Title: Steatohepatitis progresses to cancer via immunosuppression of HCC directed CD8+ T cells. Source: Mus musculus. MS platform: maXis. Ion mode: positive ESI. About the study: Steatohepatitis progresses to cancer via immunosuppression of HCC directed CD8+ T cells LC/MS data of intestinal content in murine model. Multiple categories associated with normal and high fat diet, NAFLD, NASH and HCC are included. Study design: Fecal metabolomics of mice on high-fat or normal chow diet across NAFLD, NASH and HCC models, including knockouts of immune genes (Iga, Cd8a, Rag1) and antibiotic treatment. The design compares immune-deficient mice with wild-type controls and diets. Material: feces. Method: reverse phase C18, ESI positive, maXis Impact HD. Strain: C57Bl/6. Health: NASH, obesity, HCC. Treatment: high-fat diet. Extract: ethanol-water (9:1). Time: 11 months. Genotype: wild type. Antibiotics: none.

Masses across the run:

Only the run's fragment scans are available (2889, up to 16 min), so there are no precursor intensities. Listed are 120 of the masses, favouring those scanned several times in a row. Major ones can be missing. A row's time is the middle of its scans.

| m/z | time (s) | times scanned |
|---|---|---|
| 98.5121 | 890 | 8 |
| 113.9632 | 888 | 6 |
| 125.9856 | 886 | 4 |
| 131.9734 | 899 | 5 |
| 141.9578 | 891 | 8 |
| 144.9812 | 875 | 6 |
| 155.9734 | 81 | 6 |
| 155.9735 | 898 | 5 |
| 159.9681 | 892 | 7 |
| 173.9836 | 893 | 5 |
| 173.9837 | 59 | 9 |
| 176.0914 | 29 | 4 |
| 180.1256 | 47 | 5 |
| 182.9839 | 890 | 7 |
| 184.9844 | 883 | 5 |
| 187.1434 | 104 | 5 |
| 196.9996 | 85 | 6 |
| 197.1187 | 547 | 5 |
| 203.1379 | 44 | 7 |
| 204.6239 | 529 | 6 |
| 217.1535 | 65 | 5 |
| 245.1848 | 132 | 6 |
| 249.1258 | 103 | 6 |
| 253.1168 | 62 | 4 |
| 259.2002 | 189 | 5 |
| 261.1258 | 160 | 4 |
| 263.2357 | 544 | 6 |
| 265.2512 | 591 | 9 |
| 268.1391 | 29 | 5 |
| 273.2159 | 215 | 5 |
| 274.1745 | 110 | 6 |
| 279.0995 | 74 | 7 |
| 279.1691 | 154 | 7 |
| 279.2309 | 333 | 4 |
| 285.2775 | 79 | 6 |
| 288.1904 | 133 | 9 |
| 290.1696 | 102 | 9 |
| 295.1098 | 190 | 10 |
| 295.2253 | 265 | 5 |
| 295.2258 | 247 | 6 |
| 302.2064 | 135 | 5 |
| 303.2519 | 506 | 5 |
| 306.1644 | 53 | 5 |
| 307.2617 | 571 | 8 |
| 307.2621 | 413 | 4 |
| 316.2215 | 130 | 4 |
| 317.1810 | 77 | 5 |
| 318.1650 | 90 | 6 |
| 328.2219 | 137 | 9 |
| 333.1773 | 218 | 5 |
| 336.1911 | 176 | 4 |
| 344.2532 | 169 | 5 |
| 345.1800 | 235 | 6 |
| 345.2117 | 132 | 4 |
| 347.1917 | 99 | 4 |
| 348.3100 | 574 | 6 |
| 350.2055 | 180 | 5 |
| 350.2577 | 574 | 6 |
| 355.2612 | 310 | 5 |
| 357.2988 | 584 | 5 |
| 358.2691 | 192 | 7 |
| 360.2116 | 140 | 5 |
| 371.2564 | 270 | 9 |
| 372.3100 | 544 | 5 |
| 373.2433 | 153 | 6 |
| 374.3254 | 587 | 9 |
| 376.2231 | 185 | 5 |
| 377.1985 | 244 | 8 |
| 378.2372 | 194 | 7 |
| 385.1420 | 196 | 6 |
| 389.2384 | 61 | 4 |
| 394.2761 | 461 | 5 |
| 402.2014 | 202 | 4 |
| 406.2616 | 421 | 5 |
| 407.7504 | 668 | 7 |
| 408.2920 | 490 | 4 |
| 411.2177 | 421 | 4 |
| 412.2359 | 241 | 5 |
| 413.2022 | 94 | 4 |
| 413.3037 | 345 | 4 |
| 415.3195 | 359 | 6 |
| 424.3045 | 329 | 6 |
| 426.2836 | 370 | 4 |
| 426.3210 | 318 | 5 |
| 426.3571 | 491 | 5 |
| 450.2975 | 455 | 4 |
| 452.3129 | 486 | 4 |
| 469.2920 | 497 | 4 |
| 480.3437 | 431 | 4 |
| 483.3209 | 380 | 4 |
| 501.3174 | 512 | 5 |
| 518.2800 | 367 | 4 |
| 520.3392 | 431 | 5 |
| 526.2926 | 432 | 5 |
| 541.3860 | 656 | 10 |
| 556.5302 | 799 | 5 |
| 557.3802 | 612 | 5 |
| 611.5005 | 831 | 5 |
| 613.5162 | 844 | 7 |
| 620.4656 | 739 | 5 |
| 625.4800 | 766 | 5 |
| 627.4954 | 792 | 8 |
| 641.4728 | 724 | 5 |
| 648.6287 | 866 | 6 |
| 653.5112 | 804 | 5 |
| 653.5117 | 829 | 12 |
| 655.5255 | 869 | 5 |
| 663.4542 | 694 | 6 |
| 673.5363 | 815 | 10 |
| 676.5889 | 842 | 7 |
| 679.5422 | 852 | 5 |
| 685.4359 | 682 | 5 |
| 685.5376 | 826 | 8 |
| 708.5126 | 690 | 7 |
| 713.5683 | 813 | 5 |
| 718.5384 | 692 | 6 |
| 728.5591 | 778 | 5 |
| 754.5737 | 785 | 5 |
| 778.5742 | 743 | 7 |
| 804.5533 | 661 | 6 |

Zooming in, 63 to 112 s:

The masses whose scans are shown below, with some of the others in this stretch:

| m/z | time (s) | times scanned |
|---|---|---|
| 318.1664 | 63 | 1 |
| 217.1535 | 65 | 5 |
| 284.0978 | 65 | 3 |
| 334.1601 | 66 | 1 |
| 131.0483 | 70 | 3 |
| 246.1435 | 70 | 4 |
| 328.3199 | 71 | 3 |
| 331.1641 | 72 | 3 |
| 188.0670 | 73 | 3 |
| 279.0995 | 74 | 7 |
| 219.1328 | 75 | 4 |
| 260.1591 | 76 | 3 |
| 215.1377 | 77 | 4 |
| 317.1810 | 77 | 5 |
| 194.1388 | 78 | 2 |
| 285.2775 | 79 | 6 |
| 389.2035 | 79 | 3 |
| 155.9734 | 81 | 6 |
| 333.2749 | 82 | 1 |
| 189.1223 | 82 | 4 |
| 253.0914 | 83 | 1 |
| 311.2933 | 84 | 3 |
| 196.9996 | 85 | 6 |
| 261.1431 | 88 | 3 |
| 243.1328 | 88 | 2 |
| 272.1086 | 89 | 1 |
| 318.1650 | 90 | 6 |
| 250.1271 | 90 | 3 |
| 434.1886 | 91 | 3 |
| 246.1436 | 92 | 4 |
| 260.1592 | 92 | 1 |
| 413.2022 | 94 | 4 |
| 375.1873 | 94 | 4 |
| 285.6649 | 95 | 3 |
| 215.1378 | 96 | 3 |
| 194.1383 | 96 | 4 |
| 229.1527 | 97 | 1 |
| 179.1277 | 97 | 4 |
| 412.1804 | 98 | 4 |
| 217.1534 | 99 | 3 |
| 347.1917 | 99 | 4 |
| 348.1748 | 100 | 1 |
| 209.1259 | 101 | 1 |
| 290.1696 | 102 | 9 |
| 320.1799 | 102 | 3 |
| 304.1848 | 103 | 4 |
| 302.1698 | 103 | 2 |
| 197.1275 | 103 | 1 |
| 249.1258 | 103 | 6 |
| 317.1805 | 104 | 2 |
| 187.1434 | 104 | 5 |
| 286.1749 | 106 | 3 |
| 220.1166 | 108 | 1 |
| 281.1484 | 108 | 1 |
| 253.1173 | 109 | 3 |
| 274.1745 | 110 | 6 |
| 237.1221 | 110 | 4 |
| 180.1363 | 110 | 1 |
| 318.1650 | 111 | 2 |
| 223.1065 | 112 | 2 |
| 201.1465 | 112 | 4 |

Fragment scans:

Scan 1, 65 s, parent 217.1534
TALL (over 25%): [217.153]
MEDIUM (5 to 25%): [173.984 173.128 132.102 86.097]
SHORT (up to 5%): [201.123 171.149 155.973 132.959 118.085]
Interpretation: C10H21N2O3+; most likely C10H20N2O3 as [M+H]+. No structure assigned. Confidence 0.97.
Peak assignments:
  217.153: C10H21N2O3+ (precursor)
  201.123: C9H17N2O3+ loss of CH4
  173.128: C8H17N2O2+ loss of C2H4O
  171.149: C9H19N2O+ loss of CH2O2
  132.102: C6H14NO2+ loss of C4H7NO
  118.085: C5H12NO2+ loss of C5H9NO
  86.097: C5H12N+

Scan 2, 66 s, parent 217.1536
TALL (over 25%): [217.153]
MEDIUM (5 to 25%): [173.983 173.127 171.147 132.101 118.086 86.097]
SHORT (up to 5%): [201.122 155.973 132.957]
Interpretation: C10H21N2O3+; most likely C10H20N2O3 as [M+H]+. No structure assigned. Confidence 0.94.
Peak assignments:
  217.153: C10H21N2O3+ (precursor)
  201.122: C9H17N2O3+ loss of CH4
  173.127: C8H17N2O2+ loss of C2H4O
  132.101: C6H14NO2+ loss of C4H7NO
  118.086: C5H12NO2+ loss of C5H9NO
  86.097: C5H12N+

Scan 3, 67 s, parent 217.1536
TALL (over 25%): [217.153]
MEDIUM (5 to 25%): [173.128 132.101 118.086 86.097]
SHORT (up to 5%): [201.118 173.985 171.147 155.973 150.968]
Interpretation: C10H21N2O3+; most likely C10H20N2O3 as [M+H]+. No structure assigned. Confidence 0.94.
Peak assignments:
  217.153: C10H21N2O3+ (precursor)
  173.128: C8H17N2O2+ loss of C2H4O
  132.101: C6H14NO2+ loss of C4H7NO
  118.086: C5H12NO2+ loss of C5H9NO
  86.097: C5H12N+

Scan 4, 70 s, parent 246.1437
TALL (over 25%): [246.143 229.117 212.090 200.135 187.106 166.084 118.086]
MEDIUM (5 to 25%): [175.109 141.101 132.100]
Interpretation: C10H20N3O4+; most likely C10H19N3O4 as [M+H]+. No structure assigned. Confidence 0.98.
Peak assignments:
  246.143: C10H20N3O4+ (precursor)
  229.117: C10H17N2O4+ loss of NH3
  187.106: C8H15N2O3+ loss of C2H5NO
  175.109: C10H13N3+•
  141.101: C7H13N2O+
  118.086: C5H12NO2+
Candidates for C10H19N3O4 [M+H]+, with the chance of each:
  Asparaginyl-Isoleucine, CCC(C)C(NC(=O)C(N)CC(N)=O)C(=O)O: 0.11
  Asn-Leu, CC(C)CC(NC(=O)C(N)CC(N)=O)C(=O)O: 0.04
  something else: 0.85

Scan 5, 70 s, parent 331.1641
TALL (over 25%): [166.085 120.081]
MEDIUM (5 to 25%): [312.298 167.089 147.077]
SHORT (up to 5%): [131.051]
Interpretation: Ion formula C18H23N2O4+; adduct and structure open. Confidence 1.00.
Peak assignments:
  166.085: C9H12NO2+
  147.077: C5H11N2O3+
  120.081: C8H10N+

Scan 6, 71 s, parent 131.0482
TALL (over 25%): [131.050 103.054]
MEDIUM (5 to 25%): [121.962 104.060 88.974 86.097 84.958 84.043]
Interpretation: Ion formula C9H7O+; adduct and structure open. Confidence 1.00.
Peak assignments:
  131.050: C9H7O+ (precursor)
  103.054: C8H7+ loss of CO

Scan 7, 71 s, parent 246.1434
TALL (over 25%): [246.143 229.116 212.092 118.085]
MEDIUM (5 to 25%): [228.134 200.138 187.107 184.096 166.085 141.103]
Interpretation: C10H20N3O4+; most likely C10H19N3O4 as [M+H]+. No structure assigned. Confidence 0.97.
Peak assignments:
  246.143: C10H20N3O4+ (precursor)
  229.116: C10H17N2O4+ loss of NH3
  228.134: C10H18N3O3+ loss of H2O
  200.138: C9H18N3O2+ loss of CH2O2
  187.107: C8H15N2O3+ loss of C2H5NO
  184.096: C9H14NO3+ loss of CH6N2O
  166.085: C9H12NO2+
  141.103: C7H13N2O+
  118.085: C5H12NO2+
Candidates for C10H19N3O4 [M+H]+, with the chance of each:
  Asparaginyl-Isoleucine, CCC(C)C(NC(=O)C(N)CC(N)=O)C(=O)O: 0.11
  Asn-Leu, CC(C)CC(NC(=O)C(N)CC(N)=O)C(=O)O: 0.04
  something else: 0.85

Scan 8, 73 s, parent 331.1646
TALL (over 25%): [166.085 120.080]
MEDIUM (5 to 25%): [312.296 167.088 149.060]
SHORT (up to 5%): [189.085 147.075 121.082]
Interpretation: Ion formula C18H23N2O4+; adduct and structure open. Confidence 1.00.
Peak assignments:
  189.085: C7H13N2O4+
  166.085: C9H12NO2+
  149.060: C9H9O2+
  147.075: C5H11N2O3+
  120.080: C8H10N+

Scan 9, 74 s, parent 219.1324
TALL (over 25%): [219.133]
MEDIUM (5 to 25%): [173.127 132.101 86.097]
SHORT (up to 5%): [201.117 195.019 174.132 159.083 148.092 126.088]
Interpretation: C9H19N2O4+; most likely C9H18N2O4 as [M+H]+. No structure assigned. Confidence 0.95.
Peak assignments:
  219.133: C9H19N2O4+ (precursor)
  173.127: C8H17N2O2+ loss of CH2O2
  132.101: C6H14NO2+ loss of C3H5NO2
  86.097: C5H12N+
Candidates for C9H18N2O4 [M+H]+, with the chance of each:
  Serylleucine, CC(C)CC(NC(=O)C(N)CO)C(=O)O: 0.20
  CC(C)CC(NC(=O)C(O)CN)C(=O)O: 0.19
  something else: 0.61

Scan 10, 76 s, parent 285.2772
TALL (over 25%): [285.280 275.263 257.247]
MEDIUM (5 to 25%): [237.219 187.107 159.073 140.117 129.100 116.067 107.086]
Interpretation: Ion formula C18H37O2+; adduct and structure open. Confidence 0.97.
Peak assignments:
  285.280: C18H37O2+ (precursor)
  257.247: C16H33O2+ loss of C2H4
  237.219: C16H29O+
  107.086: C8H11+
Candidates for C18H36O2 [M+H]+, with the chance of each:
  ethyl hexadecanoate, CCCCCCCCCCCCCCCC(=O)OCC: 0.26
  stearic acid, CCCCCCCCCCCCCCCCCC(=O)O: 0.10
  something else: 0.64

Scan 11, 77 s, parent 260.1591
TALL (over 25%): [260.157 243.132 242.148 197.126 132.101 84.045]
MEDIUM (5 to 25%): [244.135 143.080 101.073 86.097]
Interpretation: C11H22N3O4+; most likely C11H21N3O4 as [M+H]+. No structure assigned. Confidence 0.96.
Peak assignments:
  243.132: C11H19N2O4+ loss of NH3
  242.148: C11H20N3O3+ loss of H2O
  143.080: C6H11N2O2+
  132.101: C6H14NO2+
  86.097: C5H12N+
  84.045: C4H6NO+

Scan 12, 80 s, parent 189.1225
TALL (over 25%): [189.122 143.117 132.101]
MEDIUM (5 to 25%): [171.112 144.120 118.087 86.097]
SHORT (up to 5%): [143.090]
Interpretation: Ion formula C8H17N2O3+; adduct and structure open. Confidence 1.00.
Peak assignments:
  189.122: C8H17N2O3+ (precursor)
  171.112: C8H15N2O2+ loss of H2O
  143.117: C7H15N2O+ loss of CH2O2
  132.101: C6H14NO2+ loss of C2H3NO
  118.087: C5H12NO2+ loss of C3H5NO
  86.097: C5H12N+

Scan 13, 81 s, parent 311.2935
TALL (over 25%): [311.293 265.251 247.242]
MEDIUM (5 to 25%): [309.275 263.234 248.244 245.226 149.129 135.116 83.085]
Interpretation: C20H39O2+; most likely C20H38O2 as [M+H]+. No structure assigned. Confidence 0.93.
Peak assignments:
  311.293: C20H39O2+ (precursor)
  265.251: C18H33O+ loss of C2H6O
  247.242: C18H31+
  245.226: C18H29+
  135.116: C10H15+
  83.085: C6H11+

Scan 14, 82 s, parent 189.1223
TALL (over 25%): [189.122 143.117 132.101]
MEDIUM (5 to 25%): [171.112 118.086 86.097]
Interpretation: Ion formula C8H17N2O3+; adduct and structure open. Confidence 1.00.
Peak assignments:
  189.122: C8H17N2O3+ (precursor)
  171.112: C8H15N2O2+ loss of H2O
  143.117: C7H15N2O+ loss of CH2O2
  132.101: C6H14NO2+ loss of C2H3NO
  118.086: C5H12NO2+ loss of C3H5NO
  86.097: C5H12N+

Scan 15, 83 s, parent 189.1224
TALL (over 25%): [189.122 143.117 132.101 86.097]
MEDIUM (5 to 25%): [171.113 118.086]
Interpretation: Ion formula C8H17N2O3+; adduct and structure open. Confidence 1.00. Class: Carboxylic acids and derivatives.
Peak assignments:
  189.122: C8H17N2O3+ (precursor)
  171.113: C8H15N2O2+ loss of H2O
  143.117: C7H15N2O+ loss of CH2O2
  132.101: C6H14NO2+ loss of C2H3NO
  118.086: C5H12NO2+ loss of C3H5NO
  86.097: C5H12N+

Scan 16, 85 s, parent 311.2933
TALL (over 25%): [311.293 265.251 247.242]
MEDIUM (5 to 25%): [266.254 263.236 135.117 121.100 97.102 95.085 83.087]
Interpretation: [M+H]+ of FA 18:1 ethyl ester, C20H38O2. Confidence 0.91.
Peak assignments:
  311.293: C20H39O2+ (precursor)
  265.251: C18H33O+ loss of C2H6O
  263.236: C18H31O+
  247.242: C18H31+
  135.117: C10H15+
  121.100: C9H13+
  97.102: C7H13+
  95.085: C7H11+

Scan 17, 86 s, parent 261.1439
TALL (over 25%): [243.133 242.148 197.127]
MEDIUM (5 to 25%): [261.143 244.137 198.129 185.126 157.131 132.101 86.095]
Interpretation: C11H21N2O5+; most likely C11H20N2O5 as [M+H]+. No structure assigned. Confidence 0.97.
Peak assignments:
  261.143: C11H21N2O5+ (precursor)
  243.133: C11H19N2O4+ loss of H2O
  197.127: C10H17N2O2+ loss of CH2O2 + H2O
  132.101: C6H14NO2+
  86.095: C5H12N+
Candidates for C11H20N2O5 [M+H]+, with the chance of each:
  Glu-Leu, CC(C)CC(NC(=O)C(N)CCC(=O)O)C(=O)O: 0.17
  glutamylisoleucine, CCC(C)C(NC(=O)C(N)CCC(=O)O)C(=O)O: 0.14
  gamma-Glutamylleucine, CC(C)CC(NC(=O)CCC(N)C(=O)O)C(=O)O: 0.05
  something else: 0.64

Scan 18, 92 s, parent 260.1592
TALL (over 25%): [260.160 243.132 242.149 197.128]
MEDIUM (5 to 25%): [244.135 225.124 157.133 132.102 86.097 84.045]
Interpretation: C11H22N3O4+; most likely C11H21N3O4 as [M+H]+. No structure assigned. Confidence 0.95.
Peak assignments:
  260.160: C11H22N3O4+ (precursor)
  243.132: C11H19N2O4+ loss of NH3
  242.149: C11H20N3O3+ loss of H2O
  225.124: C11H17N2O3+ loss of H2O + NH3
  197.128: C10H17N2O2+ loss of CH5NO2
  157.133: C8H17N2O+
  132.102: C6H14NO2+
  86.097: C5H12N+
  84.045: C4H6NO+
Candidates for C11H21N3O4 [M+H]+, with the chance of each:
  Gln-Ile, CCC(C)C(NC(=O)C(N)CCC(N)=O)C(=O)O: 0.10
  Gln-Leu, CC(C)CC(NC(=O)C(N)CCC(N)=O)C(=O)O: 0.06
  something else: 0.84

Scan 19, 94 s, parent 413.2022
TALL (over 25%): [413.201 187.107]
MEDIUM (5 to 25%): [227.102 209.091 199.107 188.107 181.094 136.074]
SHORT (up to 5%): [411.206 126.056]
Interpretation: C18H29N4O7+; most likely C18H28N4O7 as [M+H]+. No structure assigned. Confidence 0.93. Class: Polypeptides.
Peak assignments:
  413.201: C18H29N4O7+ (precursor)
  227.102: C10H15N2O4+
  209.091: C10H13N2O3+
  199.107: C9H15N2O3+
  188.107: C12H14NO+
  187.107: C8H15N2O3+
  181.094: C4H13N4O4+
  126.056: C6H8NO2+
Candidates for C18H28N4O7 [M+H]+, with the chance of each:
  CC(NC(=O)C1CCCN1C(=O)C(CCC(=O)O)NC(=O)C1CCCN1)C(=O)O (in silico): 0.20
  something else: 0.80

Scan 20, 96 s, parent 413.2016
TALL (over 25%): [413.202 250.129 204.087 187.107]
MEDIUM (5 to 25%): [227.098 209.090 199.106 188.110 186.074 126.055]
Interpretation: C18H29N4O7+; most likely C18H28N4O7 as [M+H]+. No structure assigned. Confidence 0.96.
Peak assignments:
  250.129: C10H20NO6+
  227.098: C5H15N4O6+
  209.090: C10H13N2O3+
  204.087: C8H14NO5+
  187.107: C8H15N2O3+
  126.055: C6H8NO2+
Candidates for C18H28N4O7 [M+H]+, with the chance of each:
  CC(NC(=O)C1CCCN1C(=O)C(CCC(=O)O)NC(=O)C1CCCN1)C(=O)O (in silico): 0.16
  something else: 0.84

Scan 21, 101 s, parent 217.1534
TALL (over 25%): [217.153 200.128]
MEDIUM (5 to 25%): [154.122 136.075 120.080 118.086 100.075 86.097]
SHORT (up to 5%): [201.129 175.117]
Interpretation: C10H21N2O3+; most likely C10H20N2O3 as [M+H]+. No structure assigned. Confidence 0.98.
Peak assignments:
  217.153: C10H21N2O3+ (precursor)
  200.128: C10H18NO3+ loss of NH3
  154.122: C9H16NO+ loss of CH5NO2
  136.075: C8H10NO+
  120.080: C8H10N+
  118.086: C5H12NO2+ loss of C5H9NO
  100.075: C5H10NO+
  86.097: C5H12N+
Candidates for C10H20N2O3 [M+H]+, with the chance of each:
  2-(5-aminopentanoylamino)-3-methylbutanoic acid, CC(C)C(NC(=O)CCCCN)C(=O)O: 0.34
  something else: 0.66

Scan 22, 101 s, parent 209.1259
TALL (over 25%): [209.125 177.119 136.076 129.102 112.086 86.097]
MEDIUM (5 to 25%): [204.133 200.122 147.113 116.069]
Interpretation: Ion formula C9H18N2NaO2+; adduct and structure open. Another ion of the same compound would help confirm this. Confidence 0.95.
Peak assignments:
  209.125: C9H18N2NaO2+ (precursor)
  147.113: C6H15N2O2+ loss of C3H3Na
  136.076: C8H10NO+
  129.102: C6H13N2O+ loss of C3H5NaO
  116.069: C5H10NO2+ loss of C4H8NNa
  86.097: C5H12N+

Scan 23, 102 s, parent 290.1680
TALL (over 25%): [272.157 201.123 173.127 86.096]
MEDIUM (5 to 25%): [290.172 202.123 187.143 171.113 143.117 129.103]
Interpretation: C12H24N3O5+; most likely C12H23N3O5 as [M+H]+. No structure assigned. Confidence 0.95.
Peak assignments:
  290.172: C12H24N3O5+ (precursor)
  201.123: C9H17N2O3+ loss of C3H7NO2
  187.143: C9H19N2O2+
  173.127: C8H17N2O2+
  171.113: C8H15N2O2+
  143.117: C7H15N2O+
  86.096: C5H12N+

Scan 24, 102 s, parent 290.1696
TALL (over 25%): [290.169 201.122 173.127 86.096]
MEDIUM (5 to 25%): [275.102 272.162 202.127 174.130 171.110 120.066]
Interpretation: C12H24N3O5+; most likely C12H23N3O5 as [M+H]+. No structure assigned. Confidence 0.96.
Peak assignments:
  290.169: C12H24N3O5+ (precursor)
  201.122: C9H17N2O3+ loss of C3H7NO2
  173.127: C8H17N2O2+
  86.096: C5H12N+

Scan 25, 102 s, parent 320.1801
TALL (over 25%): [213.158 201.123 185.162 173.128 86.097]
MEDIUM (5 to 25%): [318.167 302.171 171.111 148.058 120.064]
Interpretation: C13H26N3O6+; most likely C13H25N3O6 as [M+H]+. No structure assigned. Confidence 0.93.
Peak assignments:
  302.171: C13H24N3O5+ loss of H2O
  213.158: C11H21N2O2+
  201.123: C9H17N2O3+
  173.128: C8H17N2O2+
  86.097: C5H12N+
Candidates for C13H25N3O6 [M+H]+, with the chance of each:
  Ser-Leu-Thr, CC(C)CC(NC(=O)C(N)CO)C(=O)NC(C(=O)O)C(C)O: 0.06
  Ser-Ile-Thr, CCC(C)C(NC(=O)C(N)CO)C(=O)NC(C(=O)O)C(C)O: 0.04
  something else: 0.90

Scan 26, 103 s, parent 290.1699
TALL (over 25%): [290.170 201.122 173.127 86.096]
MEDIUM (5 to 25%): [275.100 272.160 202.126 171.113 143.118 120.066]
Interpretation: C12H24N3O5+; most likely C12H23N3O5 as [M+H]+. No structure assigned. Confidence 0.98.
Peak assignments:
  290.170: C12H24N3O5+ (precursor)
  272.160: C12H22N3O4+ loss of H2O
  201.122: C9H17N2O3+ loss of C3H7NO2
  173.127: C8H17N2O2+
  171.113: C8H15N2O2+
  143.118: C7H15N2O+
  86.096: C5H12N+

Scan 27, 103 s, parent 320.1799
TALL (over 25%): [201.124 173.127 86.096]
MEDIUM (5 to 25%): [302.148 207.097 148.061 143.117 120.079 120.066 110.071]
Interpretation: C13H26N3O6+; most likely C13H25N3O6 as [M+H]+. No structure assigned. Confidence 0.96.
Peak assignments:
  302.148: C13H22N2O6+•
  207.097: C7H15N2O5+
  201.124: C12H15N3+•
  173.127: C8H17N2O2+
  148.061: C5H10NO4+
  143.117: C7H15N2O+
  120.066: C4H10NO3+
  110.071: C5H8N3+
  86.096: C5H12N+
Candidates for C13H25N3O6 [M+H]+, with the chance of each:
  Ser-Leu-Thr, CC(C)CC(NC(=O)C(N)CO)C(=O)NC(C(=O)O)C(C)O: 0.06
  Leu-Ser-Thr, CC(C)CC(N)C(=O)NC(CO)C(=O)NC(C(=O)O)C(C)O: 0.04
  something else: 0.90

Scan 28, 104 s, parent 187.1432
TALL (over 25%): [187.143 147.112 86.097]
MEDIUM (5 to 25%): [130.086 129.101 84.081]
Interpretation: Ion formula C9H19N2O2+; adduct and structure open. Possibly formed in the source. Confidence 0.97.
Peak assignments:
  187.143: C9H19N2O2+ (precursor)
  147.112: C6H15N2O2+ loss of C3H4
  130.086: C6H12NO2+ loss of C3H7N
  129.101: C6H13N2O+ loss of C3H6O
  86.097: C5H12N+
  84.081: C5H10N+

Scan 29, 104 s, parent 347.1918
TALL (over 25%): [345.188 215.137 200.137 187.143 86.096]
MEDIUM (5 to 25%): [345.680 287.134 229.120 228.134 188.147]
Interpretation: C14H27N4O6+; most likely C14H26N4O6 as [M+H]+. No structure assigned. Confidence 0.97. Class: Polypeptides.
Peak assignments:
  287.134: C11H19N4O5+ loss of C3H8O
  229.120: C13H15N3O+•
  228.134: C10H18N3O3+
  215.137: C10H19N2O3+
  200.137: C9H18N3O2+
  187.143: C9H19N2O2+
  86.096: C5H12N+

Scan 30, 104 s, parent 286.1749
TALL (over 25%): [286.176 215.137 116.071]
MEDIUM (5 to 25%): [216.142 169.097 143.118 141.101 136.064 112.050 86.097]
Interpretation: C13H24N3O4+; most likely C13H23N3O4 as [M+H]+. No structure assigned. Confidence 0.97.
Peak assignments:
  286.176: C13H24N3O4+ (precursor)
  215.137: C10H19N2O3+ loss of C3H5NO
  169.097: C8H13N2O2+
  143.118: C7H15N2O+
  141.101: C7H13N2O+
  116.071: C5H10NO2+
  112.050: C4H6N3O+
  86.097: C5H12N+

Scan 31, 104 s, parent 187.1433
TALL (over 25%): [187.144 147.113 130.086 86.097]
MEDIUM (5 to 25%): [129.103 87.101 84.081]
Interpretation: Ion formula C9H19N2O2+; adduct and structure open. Possibly formed in the source. Confidence 0.99.
Peak assignments:
  187.144: C9H19N2O2+ (precursor)
  147.113: C6H15N2O2+ loss of C3H4
  130.086: C6H12NO2+ loss of C3H7N
  129.103: C6H13N2O+ loss of C3H6O
  86.097: C5H12N+
  84.081: C5H10N+

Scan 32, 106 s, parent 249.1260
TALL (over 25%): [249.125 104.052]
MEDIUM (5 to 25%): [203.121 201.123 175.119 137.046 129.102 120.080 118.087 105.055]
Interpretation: C10H20N2O3S, [M+H]+: met-val or an isomer (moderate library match). CSCCC(N)C(=O)NC(C(=O)O)C(C)C.
Peak assignments:
  249.125: C10H21N2O3S+ (precursor)
  203.121: C9H19N2OS+ loss of CH2O2
  201.123: C9H17N2O3+ loss of CH4S
  129.102: C6H13N2O+
  120.080: C8H10N+
  118.087: C5H12NO2+
  104.052: C4H10NS+

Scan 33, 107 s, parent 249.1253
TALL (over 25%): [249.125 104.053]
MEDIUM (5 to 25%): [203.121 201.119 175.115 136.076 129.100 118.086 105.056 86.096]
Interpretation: Tentative: met-val (C10H20N2O3S, [M+H]+), CSCCC(N)C(=O)NC(C(=O)O)C(C)C, or a close isomer.
Peak assignments:
  249.125: C10H21N2O3S+ (precursor)
  203.121: C9H19N2OS+ loss of CH2O2
  136.076: C8H10NO+
  118.086: C5H12NO2+
  104.053: C4H10NS+
  86.096: C5H12N+

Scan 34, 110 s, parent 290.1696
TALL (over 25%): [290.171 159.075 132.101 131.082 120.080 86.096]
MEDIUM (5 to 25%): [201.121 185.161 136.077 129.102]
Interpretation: C12H24N3O5+; most likely C12H23N3O5 as [M+H]+. No structure assigned. Confidence 0.94.
Peak assignments:
  290.171: C12H24N3O5+ (precursor)
  159.075: C6H11N2O3+
  132.101: C6H14NO2+
  131.082: C5H11N2O2+
  129.102: C6H13N2O+
  120.080: C8H10N+
  86.096: C5H12N+

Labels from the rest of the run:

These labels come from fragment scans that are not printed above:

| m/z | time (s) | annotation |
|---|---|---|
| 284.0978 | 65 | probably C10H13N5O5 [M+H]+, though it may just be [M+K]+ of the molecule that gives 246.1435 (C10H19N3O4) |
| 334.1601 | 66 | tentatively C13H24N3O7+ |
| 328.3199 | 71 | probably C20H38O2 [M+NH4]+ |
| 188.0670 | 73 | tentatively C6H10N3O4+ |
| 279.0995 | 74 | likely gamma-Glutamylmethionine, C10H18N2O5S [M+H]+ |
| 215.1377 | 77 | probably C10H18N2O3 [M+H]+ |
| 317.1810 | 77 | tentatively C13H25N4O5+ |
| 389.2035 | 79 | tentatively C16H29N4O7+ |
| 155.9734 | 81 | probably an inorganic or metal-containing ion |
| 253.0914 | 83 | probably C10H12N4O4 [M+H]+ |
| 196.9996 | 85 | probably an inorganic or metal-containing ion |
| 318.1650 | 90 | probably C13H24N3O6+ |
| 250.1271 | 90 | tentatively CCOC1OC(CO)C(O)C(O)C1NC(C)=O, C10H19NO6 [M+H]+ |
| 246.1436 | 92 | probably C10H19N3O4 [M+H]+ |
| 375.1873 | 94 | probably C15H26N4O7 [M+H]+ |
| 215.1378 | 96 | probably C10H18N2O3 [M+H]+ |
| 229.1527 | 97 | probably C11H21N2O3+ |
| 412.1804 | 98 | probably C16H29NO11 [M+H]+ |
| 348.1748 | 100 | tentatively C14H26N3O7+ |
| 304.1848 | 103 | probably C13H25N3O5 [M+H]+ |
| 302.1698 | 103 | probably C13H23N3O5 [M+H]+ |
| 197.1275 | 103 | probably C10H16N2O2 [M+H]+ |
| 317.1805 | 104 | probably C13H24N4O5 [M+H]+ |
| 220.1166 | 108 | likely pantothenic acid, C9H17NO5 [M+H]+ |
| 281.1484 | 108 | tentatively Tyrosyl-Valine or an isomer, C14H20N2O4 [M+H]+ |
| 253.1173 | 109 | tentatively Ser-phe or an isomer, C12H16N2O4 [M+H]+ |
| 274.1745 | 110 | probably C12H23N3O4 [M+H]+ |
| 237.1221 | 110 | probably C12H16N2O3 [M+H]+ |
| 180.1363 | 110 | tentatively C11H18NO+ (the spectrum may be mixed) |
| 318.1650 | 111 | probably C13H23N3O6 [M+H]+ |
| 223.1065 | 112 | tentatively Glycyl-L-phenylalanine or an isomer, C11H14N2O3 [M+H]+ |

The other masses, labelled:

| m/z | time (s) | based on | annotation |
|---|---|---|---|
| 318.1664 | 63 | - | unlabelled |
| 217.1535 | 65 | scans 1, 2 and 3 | probably C10H20N2O3 [M+H]+ |
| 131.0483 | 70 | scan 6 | C9H7O+ |
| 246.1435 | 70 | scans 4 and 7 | probably C10H19N3O4 [M+H]+ |
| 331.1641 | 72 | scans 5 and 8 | C18H23N2O4+ |
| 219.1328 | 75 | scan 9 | probably C9H18N2O4 [M+H]+ |
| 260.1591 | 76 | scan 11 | probably C11H21N3O4 [M+H]+ |
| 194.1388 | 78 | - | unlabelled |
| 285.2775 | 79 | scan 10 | C18H37O2+ |
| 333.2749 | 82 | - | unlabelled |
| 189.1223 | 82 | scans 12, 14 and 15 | C8H17N2O3+ |
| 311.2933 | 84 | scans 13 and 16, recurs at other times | FA 18:1 ethyl ester, C20H38O2 [M+H]+ (perhaps background, or a peak's tail) |
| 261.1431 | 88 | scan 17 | probably C11H20N2O5 [M+H]+ |
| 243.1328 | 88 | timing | probably [M+H-NH3]+ of the molecule that gives 260.1592 (C11H21N3O4) |
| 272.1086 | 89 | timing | probably [M+Na]+ of the molecule that gives 250.1271 (tentatively CCOC1OC(CO)C(O)C(O)C1NC(C)=O) |
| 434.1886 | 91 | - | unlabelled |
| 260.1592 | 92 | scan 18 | probably C11H21N3O4 [M+H]+ |
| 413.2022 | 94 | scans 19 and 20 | probably C18H28N4O7 [M+H]+ |
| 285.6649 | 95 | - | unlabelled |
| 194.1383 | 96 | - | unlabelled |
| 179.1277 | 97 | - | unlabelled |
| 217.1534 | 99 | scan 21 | probably C10H20N2O3 [M+H]+ |
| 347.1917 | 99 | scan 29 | probably C14H26N4O6 [M+H]+ |
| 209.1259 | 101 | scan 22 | probably C9H18N2NaO2+ |
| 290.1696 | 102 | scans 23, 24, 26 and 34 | probably C12H23N3O5 [M+H]+ |
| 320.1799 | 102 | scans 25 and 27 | probably C13H25N3O6 [M+H]+ |
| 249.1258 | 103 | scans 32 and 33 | tentatively met-val or an isomer, C10H20N2O3S [M+H]+ |
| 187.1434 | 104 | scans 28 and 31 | C9H19N2O2+ |
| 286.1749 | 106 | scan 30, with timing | probably [M+H-H2O]+ of the molecule that gives 304.1848 (C13H25N3O5) |
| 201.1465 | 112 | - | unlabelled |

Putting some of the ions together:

- At 90 s, 2 masses probably come from one molecule, tentatively CCOC1OC(CO)C(O)C(O)C1NC(C)=O (C10H19NO6): 250.1271 [M+H]+ and 272.1086 [M+Na]+.
- At 92 s, 2 masses probably come from one molecule, C11H21N3O4: 260.1592 [M+H]+ and 243.1328 [M+H-NH3]+.
- At 103 s, 2 masses probably come from one molecule, C13H25N3O5: 304.1848 [M+H]+ and 286.1749 [M+H-H2O]+.